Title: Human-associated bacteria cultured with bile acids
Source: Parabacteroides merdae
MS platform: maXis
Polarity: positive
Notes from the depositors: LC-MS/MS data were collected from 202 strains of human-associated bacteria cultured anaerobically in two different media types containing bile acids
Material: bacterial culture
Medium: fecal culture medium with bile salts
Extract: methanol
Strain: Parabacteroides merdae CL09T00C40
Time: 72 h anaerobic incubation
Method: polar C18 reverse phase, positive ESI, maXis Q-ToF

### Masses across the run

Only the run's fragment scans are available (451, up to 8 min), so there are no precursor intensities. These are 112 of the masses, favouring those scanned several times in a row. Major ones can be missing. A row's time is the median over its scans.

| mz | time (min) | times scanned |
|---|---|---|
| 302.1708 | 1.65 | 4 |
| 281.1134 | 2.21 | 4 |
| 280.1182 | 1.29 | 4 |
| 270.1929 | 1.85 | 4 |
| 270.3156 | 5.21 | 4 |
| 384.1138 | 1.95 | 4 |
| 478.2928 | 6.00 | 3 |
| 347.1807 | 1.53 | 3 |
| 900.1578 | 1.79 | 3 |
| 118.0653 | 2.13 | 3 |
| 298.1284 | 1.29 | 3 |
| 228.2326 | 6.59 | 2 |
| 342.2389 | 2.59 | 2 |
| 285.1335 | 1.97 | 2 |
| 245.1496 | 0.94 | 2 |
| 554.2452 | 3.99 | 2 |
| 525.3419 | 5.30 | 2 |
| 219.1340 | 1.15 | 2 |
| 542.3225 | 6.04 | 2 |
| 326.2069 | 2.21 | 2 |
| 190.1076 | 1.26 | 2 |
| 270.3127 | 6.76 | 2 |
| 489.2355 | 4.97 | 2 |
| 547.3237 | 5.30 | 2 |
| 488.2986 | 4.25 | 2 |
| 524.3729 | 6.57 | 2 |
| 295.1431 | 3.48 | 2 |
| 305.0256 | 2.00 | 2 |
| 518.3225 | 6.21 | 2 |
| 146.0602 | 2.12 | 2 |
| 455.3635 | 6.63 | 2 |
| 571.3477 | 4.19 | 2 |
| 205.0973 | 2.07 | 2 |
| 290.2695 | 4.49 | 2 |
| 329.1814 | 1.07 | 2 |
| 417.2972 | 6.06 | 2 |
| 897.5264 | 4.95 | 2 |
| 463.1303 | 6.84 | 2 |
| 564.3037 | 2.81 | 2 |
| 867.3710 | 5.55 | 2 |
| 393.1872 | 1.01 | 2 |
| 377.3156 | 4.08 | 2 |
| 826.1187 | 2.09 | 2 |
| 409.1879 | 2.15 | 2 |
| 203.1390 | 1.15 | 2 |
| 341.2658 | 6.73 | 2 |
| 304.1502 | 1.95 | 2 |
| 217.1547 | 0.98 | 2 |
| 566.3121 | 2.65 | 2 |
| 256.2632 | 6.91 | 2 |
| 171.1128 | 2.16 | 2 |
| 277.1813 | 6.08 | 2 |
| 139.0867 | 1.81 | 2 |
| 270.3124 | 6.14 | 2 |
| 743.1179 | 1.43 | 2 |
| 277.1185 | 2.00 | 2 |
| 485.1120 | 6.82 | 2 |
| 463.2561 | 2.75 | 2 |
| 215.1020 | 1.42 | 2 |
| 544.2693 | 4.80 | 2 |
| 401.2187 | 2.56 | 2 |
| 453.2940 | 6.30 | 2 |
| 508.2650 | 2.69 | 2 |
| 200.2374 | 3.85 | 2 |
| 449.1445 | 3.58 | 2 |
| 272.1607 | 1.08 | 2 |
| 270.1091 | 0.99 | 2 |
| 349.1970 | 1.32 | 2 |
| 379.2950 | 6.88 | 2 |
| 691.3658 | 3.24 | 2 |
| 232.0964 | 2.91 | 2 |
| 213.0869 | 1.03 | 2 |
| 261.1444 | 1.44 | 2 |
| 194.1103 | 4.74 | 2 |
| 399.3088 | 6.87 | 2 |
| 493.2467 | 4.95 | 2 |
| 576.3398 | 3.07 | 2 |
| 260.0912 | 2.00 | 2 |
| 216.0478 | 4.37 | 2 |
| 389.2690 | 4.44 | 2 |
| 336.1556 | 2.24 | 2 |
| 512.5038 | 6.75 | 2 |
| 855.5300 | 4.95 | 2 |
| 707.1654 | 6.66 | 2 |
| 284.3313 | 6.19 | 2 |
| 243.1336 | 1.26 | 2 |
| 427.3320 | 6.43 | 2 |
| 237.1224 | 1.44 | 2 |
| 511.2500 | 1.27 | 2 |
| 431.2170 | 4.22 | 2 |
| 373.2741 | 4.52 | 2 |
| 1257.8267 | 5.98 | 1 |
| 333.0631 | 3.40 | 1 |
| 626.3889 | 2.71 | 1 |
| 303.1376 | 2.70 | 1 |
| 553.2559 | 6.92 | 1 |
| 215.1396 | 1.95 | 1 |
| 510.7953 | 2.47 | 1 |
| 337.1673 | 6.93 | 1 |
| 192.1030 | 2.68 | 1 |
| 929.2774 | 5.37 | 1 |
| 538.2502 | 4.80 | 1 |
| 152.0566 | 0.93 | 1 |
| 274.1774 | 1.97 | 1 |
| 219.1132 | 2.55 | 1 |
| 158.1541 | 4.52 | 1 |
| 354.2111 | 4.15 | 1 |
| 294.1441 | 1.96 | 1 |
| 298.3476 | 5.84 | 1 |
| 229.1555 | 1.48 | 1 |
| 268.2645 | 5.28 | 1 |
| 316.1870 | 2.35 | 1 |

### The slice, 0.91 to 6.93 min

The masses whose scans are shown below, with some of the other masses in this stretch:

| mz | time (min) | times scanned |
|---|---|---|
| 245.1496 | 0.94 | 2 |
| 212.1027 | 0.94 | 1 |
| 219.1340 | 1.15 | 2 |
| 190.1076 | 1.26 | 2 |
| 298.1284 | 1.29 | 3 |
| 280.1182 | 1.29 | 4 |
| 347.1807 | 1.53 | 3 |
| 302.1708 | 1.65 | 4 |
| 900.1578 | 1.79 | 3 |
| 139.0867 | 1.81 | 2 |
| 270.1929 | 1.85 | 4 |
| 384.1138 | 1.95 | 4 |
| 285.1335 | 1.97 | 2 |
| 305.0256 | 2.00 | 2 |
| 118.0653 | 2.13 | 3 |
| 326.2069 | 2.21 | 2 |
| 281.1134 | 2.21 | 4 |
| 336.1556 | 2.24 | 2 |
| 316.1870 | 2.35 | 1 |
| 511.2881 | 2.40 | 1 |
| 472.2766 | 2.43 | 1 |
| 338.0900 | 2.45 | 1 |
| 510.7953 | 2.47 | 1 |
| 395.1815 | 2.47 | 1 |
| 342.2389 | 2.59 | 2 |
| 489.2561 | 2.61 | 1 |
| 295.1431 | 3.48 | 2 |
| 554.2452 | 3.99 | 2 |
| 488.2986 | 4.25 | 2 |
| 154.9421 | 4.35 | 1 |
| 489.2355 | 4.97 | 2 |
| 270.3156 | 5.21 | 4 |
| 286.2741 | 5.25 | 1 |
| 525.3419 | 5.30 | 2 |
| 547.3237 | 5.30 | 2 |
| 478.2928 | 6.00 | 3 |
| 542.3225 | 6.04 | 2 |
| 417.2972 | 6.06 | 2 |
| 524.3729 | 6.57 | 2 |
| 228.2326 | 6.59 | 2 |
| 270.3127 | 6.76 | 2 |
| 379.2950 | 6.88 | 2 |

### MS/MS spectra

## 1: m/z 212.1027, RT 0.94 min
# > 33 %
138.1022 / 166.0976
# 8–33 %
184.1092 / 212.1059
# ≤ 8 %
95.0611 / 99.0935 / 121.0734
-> C9H14N3O3+; most likely C9H13N3O3 as [M+H]+. No structure assigned. (p = 0.91). Class: Carboxylic acids and derivatives.
Assigned peaks: m/z 95.0611 C5H7N2+; m/z 138.1022 C7H12N3+ (C2H2O3 lost); m/z 166.0976 C8H12N3O+ (CH2O2 lost); m/z 184.1092 C8H14N3O2+ (CO lost)

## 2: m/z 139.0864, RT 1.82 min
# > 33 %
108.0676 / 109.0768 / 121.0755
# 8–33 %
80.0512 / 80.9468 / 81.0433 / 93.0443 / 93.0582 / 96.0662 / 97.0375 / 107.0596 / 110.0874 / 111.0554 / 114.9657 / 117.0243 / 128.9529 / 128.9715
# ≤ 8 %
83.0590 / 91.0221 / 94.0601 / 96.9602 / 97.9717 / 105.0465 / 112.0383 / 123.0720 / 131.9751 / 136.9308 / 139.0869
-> C7H11N2O+; most likely C7H10N2O as [M+H]+. No structure assigned. (p = 0.95).
Assigned peaks: m/z 93.0443 C5H5N2+ (C2H6O lost); m/z 93.0582 C6H7N+•; m/z 107.0596 C6H7N2+ (CH4O lost); m/z 108.0676 C6H8N2+•; m/z 109.0768 C6H9N2+ (CH2O lost); m/z 111.0554 C5H7N2O+ (C2H4 lost); m/z 121.0755 C7H9N2+ (H2O lost); m/z 139.0869 precursor

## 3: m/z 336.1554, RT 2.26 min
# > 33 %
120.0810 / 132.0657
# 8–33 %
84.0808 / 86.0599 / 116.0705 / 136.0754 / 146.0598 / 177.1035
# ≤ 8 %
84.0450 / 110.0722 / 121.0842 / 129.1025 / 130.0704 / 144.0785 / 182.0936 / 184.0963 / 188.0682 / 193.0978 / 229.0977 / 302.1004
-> C16H22N3O5+; most likely C16H21N3O5 as [M+H]+. No structure assigned. (p = 0.96). Class: Carboxylic acids and derivatives.
Assigned peaks: m/z 84.0450 C4H6NO+; m/z 84.0808 C5H10N+; m/z 86.0599 C4H8NO+; m/z 110.0722 C5H8N3+; m/z 116.0705 C5H10NO2+; m/z 120.0810 C8H10N+; m/z 129.1025 C6H13N2O+; m/z 132.0657 C5H10NO3+; m/z 136.0754 C8H10NO+; m/z 146.0598 C9H8NO+; m/z 184.0963 C9H14NO3+; m/z 193.0978 C10H13N2O2+; m/z 229.0977 C13H13N2O2+
Structure candidates for C16H21N3O5 [M+H]+, most likely first: NCC(=O)NC(Cc1ccccc1)C(=O)N1CC(O)CC1C(=O)O (in silico) 0.20; NC(Cc1ccccc1)C(=O)NCC(=O)N1CC(O)CC1C(=O)O (in silico) 0.03; none of these 0.77

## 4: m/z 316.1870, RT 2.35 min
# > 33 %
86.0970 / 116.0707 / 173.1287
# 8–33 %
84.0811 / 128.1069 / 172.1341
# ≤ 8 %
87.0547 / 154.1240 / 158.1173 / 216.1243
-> C14H26N3O5+; most likely C14H25N3O5 as [M+H]+. No structure assigned. (p = 0.94).
Assigned peaks: m/z 84.0811 C5H10N+; m/z 86.0970 C5H12N+; m/z 87.0547 C3H7N2O+; m/z 116.0707 C5H10NO2+; m/z 128.1069 C7H14NO+; m/z 158.1173 C8H16NO2+; m/z 172.1341 C9H18NO2+; m/z 173.1287 C8H17N2O2+; m/z 216.1243 C10H18NO4+
Structure candidates for C14H25N3O5 [M+H]+, most likely first: Ser-Ile-Pro, CCC(C)C(NC(=O)C(N)CO)C(=O)N1CCCC1C(=O)O 0.06; Ser-Leu-Pro, CC(C)CC(NC(=O)C(N)CO)C(=O)N1CCCC1C(=O)O 0.04; none of these 0.90

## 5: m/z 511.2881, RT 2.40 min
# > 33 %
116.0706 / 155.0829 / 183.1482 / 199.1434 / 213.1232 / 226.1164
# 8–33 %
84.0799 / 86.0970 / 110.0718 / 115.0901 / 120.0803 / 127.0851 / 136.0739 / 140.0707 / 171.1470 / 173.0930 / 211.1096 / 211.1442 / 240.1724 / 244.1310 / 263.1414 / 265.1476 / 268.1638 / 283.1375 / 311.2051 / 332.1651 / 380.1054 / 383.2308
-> C23H39N6O7+; most likely C23H38N6O7 as [M+H]+. No structure assigned. (p = 0.92). Class: Polypeptides.
Assigned peaks: m/z 84.0799 C5H10N+; m/z 86.0970 C5H12N+; m/z 110.0718 C5H8N3+; m/z 116.0706 C5H10NO2+; m/z 120.0803 C8H10N+; m/z 140.0707 C7H10NO2+; m/z 173.0930 C7H13N2O3+; m/z 199.1434 C10H19N2O2+; m/z 211.1096 C13H13N3+•; m/z 211.1442 C11H19N2O2+; m/z 213.1232 C10H17N2O3+; m/z 263.1414 C17H17N3+•; m/z 265.1476 C18H19NO+•

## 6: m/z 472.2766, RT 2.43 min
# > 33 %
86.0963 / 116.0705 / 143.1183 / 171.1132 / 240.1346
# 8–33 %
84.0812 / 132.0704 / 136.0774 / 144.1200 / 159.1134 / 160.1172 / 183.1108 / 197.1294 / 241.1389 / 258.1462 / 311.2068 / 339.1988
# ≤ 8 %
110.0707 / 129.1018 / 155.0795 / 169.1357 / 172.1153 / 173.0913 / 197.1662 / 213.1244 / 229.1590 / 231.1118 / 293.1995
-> C21H38N5O7+; most likely C21H37N5O7 as [M+H]+. No structure assigned. (p = 0.93).
Assigned peaks: m/z 84.0812 C5H10N+; m/z 86.0963 C5H12N+; m/z 110.0707 C5H8N3+; m/z 116.0705 C5H10NO2+; m/z 129.1018 C6H13N2O+; m/z 143.1183 C7H15N2O+; m/z 159.1134 C7H15N2O2+; m/z 171.1132 C8H15N2O2+; m/z 173.0913 C7H13N2O3+; m/z 183.1108 C7H13N5O+•; m/z 197.1294 C10H17N2O2+; m/z 213.1244 C10H17N2O3+; m/z 229.1590 C16H21O+; m/z 240.1346 C11H18N3O3+

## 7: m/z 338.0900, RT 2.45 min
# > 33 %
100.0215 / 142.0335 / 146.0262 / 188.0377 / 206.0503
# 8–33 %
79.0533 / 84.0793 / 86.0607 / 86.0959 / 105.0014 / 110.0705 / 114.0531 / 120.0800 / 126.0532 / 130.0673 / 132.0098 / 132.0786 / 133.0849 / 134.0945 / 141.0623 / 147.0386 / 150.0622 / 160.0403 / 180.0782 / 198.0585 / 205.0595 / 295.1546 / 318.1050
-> Fragments with one fitting formula: 120.0800 C8H10N+, 110.0705 C5H8N3+, 86.0959 C5H12N+, 86.0607 C4H8NO+. No formula scored well. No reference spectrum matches.

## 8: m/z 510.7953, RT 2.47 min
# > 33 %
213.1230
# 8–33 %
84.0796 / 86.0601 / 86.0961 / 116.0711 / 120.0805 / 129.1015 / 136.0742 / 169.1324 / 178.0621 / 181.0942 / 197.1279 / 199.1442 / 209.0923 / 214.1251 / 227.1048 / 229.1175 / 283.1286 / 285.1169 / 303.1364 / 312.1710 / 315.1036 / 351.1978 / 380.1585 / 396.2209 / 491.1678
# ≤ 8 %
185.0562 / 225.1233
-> Fragments with one fitting formula: 120.0805 C8H10N+, 116.0711 C5H10NO2+, 86.0961 C5H12N+, 86.0601 C4H8NO+. No formula scored well. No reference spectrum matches.

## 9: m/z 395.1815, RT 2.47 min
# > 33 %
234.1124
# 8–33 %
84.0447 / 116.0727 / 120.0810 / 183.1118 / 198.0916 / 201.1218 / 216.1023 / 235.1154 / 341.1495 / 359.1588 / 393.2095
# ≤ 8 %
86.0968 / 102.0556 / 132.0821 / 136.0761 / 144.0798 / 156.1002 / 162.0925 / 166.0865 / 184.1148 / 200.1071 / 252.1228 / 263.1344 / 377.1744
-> C19H27N2O7+; most likely C19H26N2O7 as [M+H]+. No structure assigned. (p = 0.95). Class: Carboxylic acids and derivatives.
Assigned peaks: m/z 84.0447 C4H6NO+; m/z 86.0968 C5H12N+; m/z 102.0556 C4H8NO2+; m/z 120.0810 C8H10N+; m/z 136.0761 C8H10NO+; m/z 166.0865 C9H12NO2+; m/z 183.1118 C9H15N2O2+; m/z 198.0916 C13H12NO+; m/z 200.1071 C13H14NO+; m/z 216.1023 C13H14NO2+; m/z 234.1124 C13H16NO3+; m/z 252.1228 C13H18NO4+; m/z 341.1495 C19H21N2O4+ (3 H2O lost); m/z 359.1588 C19H23N2O5+ (2 H2O lost)

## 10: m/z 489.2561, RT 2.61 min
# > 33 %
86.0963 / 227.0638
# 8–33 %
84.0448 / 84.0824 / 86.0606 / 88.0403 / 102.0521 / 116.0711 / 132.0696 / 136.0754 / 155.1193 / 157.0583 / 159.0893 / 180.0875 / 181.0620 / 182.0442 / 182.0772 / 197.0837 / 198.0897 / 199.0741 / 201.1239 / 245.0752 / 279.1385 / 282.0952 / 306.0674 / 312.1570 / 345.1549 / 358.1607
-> Fragments with one fitting formula: 116.0711 C5H10NO2+, 86.0963 C5H12N+, 86.0606 C4H8NO+, 84.0448 C4H6NO+. No formula scored well. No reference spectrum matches.

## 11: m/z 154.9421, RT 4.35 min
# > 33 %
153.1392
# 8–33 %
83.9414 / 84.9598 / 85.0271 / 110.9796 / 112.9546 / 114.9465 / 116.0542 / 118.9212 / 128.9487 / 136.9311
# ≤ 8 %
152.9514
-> Reads as inorganic or metal-containing ion. (p = 0.65)

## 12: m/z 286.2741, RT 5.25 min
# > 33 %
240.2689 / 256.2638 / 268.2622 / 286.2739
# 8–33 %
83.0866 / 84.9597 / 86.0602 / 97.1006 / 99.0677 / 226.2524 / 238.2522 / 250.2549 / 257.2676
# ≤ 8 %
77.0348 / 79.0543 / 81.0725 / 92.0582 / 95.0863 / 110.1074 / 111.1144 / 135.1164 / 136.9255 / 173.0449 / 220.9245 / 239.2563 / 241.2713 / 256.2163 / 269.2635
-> C17H36NO2+; most likely C17H35NO2 as [M+H]+. No structure assigned. (p = 0.83).
Assigned peaks: m/z 79.0543 C6H7+; m/z 86.0602 C4H8NO+; m/z 95.0863 C7H11+; m/z 97.1006 C7H13+; m/z 135.1164 C10H15+; m/z 226.2524 C15H32N+ (C2H4O2 lost); m/z 238.2522 C16H32N+ (CH4O2 lost); m/z 240.2689 C16H34N+ (CH2O2 lost); m/z 256.2638 C16H34NO+ (CH2O lost); m/z 268.2622 C17H34NO+ (H2O lost); m/z 286.2739 precursor
Structure candidates for C17H35NO2 [M+H]+, most likely first: 3-dehydro-15-methylhexadecasphinganine, CC(C)CCCCCCCCCCCC(=O)C(N)CO 0.15; 2-amino-1-hydroxyheptadecan-3-one, CCCCCCCCCCCCCCC(=O)C(N)CO 0.07; none of these 0.78

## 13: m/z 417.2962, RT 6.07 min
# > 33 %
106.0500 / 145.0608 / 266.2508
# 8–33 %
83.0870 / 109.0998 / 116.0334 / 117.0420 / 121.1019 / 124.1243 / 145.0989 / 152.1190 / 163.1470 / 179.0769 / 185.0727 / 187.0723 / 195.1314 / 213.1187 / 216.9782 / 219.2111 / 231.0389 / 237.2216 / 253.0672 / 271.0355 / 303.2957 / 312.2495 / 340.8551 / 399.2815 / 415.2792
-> Ion formula C21H41N2O6+; adduct and structure open. (p = 0.95).
Assigned peaks: m/z 106.0500 C3H8NO3+; m/z 116.0334 C4H6NO3+; m/z 121.1019 C9H13+; m/z 145.0608 C5H9N2O3+; m/z 187.0723 C7H11N2O4+; m/z 219.2111 C16H27+; m/z 237.2216 C16H29O+
Structure candidates for C21H40N2O6 [M+H]+, most likely first: CCCCCCCCCCCCCC(O)CC(=O)NCC(=O)NC(CO)C(=O)O (in silico) 0.11; none of these 0.89

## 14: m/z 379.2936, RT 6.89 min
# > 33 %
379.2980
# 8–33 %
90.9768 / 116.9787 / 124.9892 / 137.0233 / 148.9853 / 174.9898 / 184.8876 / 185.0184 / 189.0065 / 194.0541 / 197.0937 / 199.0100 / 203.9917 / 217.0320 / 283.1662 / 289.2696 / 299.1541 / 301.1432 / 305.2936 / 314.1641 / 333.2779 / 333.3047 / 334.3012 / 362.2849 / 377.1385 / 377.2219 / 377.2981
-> Precursor loses C2H2O3 to 305.2936. No formula scored well. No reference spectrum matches.

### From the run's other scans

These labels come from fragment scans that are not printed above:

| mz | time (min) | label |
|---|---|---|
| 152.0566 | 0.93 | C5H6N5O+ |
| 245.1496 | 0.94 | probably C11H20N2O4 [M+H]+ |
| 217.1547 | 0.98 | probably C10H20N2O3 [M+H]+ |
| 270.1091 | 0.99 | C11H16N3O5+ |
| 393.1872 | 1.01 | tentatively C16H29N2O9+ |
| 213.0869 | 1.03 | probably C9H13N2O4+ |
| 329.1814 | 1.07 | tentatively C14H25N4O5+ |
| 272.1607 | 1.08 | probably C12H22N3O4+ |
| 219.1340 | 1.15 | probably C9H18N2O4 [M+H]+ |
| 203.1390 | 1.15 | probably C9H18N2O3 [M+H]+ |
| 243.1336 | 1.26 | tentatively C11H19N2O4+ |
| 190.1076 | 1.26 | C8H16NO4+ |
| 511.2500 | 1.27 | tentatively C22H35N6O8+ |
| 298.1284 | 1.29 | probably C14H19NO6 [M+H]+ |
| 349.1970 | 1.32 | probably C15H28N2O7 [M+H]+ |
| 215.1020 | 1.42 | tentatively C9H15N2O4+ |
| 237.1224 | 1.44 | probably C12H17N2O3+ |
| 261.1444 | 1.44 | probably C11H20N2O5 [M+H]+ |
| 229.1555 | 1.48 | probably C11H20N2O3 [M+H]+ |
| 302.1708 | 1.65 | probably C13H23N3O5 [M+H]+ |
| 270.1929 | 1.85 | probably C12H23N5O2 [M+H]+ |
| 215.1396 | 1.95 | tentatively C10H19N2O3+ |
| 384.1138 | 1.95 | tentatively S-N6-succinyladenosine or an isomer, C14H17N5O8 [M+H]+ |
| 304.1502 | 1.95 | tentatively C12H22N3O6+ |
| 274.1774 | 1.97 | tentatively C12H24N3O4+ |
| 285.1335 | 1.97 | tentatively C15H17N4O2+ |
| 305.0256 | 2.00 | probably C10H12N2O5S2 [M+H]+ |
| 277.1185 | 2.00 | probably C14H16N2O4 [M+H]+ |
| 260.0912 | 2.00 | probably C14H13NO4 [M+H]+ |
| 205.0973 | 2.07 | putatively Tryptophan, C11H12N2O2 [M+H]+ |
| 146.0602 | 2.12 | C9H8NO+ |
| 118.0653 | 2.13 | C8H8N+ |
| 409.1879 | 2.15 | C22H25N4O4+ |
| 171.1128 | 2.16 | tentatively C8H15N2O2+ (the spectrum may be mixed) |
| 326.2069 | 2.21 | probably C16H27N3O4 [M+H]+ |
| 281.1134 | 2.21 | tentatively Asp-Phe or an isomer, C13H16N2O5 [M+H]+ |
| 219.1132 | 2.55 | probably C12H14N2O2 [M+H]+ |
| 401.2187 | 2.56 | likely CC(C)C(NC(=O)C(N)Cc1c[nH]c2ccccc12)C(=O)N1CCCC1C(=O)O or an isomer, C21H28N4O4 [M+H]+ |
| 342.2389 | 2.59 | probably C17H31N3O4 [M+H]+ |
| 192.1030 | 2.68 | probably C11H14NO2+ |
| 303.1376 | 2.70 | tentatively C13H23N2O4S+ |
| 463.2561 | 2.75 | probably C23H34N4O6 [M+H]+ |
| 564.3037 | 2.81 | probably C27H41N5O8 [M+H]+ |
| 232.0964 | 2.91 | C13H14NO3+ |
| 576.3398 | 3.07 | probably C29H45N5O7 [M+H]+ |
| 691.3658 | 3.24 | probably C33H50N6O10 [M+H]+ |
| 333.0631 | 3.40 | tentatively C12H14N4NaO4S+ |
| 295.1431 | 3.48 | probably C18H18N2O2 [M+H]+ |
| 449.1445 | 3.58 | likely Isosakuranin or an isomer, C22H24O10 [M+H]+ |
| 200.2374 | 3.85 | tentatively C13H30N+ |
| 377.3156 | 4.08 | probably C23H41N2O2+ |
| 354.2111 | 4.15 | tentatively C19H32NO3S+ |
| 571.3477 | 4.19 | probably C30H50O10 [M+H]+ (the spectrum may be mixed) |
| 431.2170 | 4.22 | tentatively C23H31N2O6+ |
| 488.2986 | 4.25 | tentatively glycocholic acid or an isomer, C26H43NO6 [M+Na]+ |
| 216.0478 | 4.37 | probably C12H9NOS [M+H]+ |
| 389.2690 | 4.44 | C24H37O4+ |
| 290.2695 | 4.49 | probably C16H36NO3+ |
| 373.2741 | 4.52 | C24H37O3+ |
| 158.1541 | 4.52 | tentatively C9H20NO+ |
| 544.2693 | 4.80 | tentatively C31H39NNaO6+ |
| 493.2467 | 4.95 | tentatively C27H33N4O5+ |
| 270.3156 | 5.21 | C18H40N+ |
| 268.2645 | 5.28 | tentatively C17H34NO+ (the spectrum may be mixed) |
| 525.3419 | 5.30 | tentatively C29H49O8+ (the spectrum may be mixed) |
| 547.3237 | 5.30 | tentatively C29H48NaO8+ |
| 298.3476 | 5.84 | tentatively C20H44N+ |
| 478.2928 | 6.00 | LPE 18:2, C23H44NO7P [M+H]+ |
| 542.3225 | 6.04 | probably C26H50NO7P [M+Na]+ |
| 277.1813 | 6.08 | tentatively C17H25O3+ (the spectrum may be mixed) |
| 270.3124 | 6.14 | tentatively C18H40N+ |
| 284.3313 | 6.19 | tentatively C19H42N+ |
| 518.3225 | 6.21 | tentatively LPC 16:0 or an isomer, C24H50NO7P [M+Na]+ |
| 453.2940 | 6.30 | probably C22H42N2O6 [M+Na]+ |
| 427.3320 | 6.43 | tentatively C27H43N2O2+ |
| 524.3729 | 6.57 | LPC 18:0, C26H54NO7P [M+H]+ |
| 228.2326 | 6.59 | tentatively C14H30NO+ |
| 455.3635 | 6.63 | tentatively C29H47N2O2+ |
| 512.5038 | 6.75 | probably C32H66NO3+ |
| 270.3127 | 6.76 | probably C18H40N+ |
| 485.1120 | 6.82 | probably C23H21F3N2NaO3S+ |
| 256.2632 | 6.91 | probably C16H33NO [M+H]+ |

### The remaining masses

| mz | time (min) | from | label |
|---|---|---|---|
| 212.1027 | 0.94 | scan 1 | probably C9H13N3O3 [M+H]+ |
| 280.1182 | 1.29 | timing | probably [M+H-H2O]+ of the molecule that gives 298.1284 (C14H19NO6) |
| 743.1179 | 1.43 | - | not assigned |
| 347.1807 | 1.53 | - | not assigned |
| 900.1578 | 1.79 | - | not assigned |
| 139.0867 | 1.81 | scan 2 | probably C7H10N2O [M+H]+ |
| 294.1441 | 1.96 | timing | probably [M+NH4]+ of the molecule that gives 277.1185 (C14H16N2O4) |
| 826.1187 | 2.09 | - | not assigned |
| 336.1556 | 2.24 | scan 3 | probably C16H21N3O5 [M+H]+ |
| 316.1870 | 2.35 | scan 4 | probably C14H25N3O5 [M+H]+ |
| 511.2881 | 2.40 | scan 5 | probably C23H38N6O7 [M+H]+ |
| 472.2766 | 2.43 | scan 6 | probably C21H37N5O7 [M+H]+ |
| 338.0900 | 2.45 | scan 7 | not assigned |
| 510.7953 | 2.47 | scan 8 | not assigned |
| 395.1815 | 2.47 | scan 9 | probably C19H26N2O7 [M+H]+ |
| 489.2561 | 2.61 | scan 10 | not assigned |
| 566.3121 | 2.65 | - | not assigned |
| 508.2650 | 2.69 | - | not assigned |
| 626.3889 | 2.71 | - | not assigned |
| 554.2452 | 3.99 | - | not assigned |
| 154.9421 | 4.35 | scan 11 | probably an inorganic or metal-containing ion |
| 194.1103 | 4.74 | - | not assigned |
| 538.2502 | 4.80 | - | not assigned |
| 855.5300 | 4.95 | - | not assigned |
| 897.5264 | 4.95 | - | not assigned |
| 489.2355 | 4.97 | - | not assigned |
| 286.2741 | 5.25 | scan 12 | probably C17H35NO2 [M+H]+ |
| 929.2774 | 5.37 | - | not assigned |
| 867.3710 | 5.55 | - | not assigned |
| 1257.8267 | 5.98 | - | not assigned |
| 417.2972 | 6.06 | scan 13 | C21H41N2O6+ |
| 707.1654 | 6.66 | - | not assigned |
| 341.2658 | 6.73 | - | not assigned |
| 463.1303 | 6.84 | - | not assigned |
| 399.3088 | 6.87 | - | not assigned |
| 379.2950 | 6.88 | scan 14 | not assigned |
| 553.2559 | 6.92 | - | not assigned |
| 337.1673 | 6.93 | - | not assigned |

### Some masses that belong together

- At 1.29 min, 2 masses probably come from one molecule, C14H19NO6: 298.1284 [M+H]+ and 280.1182 [M+H-H2O]+.
- At 2.00 min, 2 masses probably come from one molecule, C14H16N2O4: 277.1185 [M+H]+ and 294.1441 [M+NH4]+.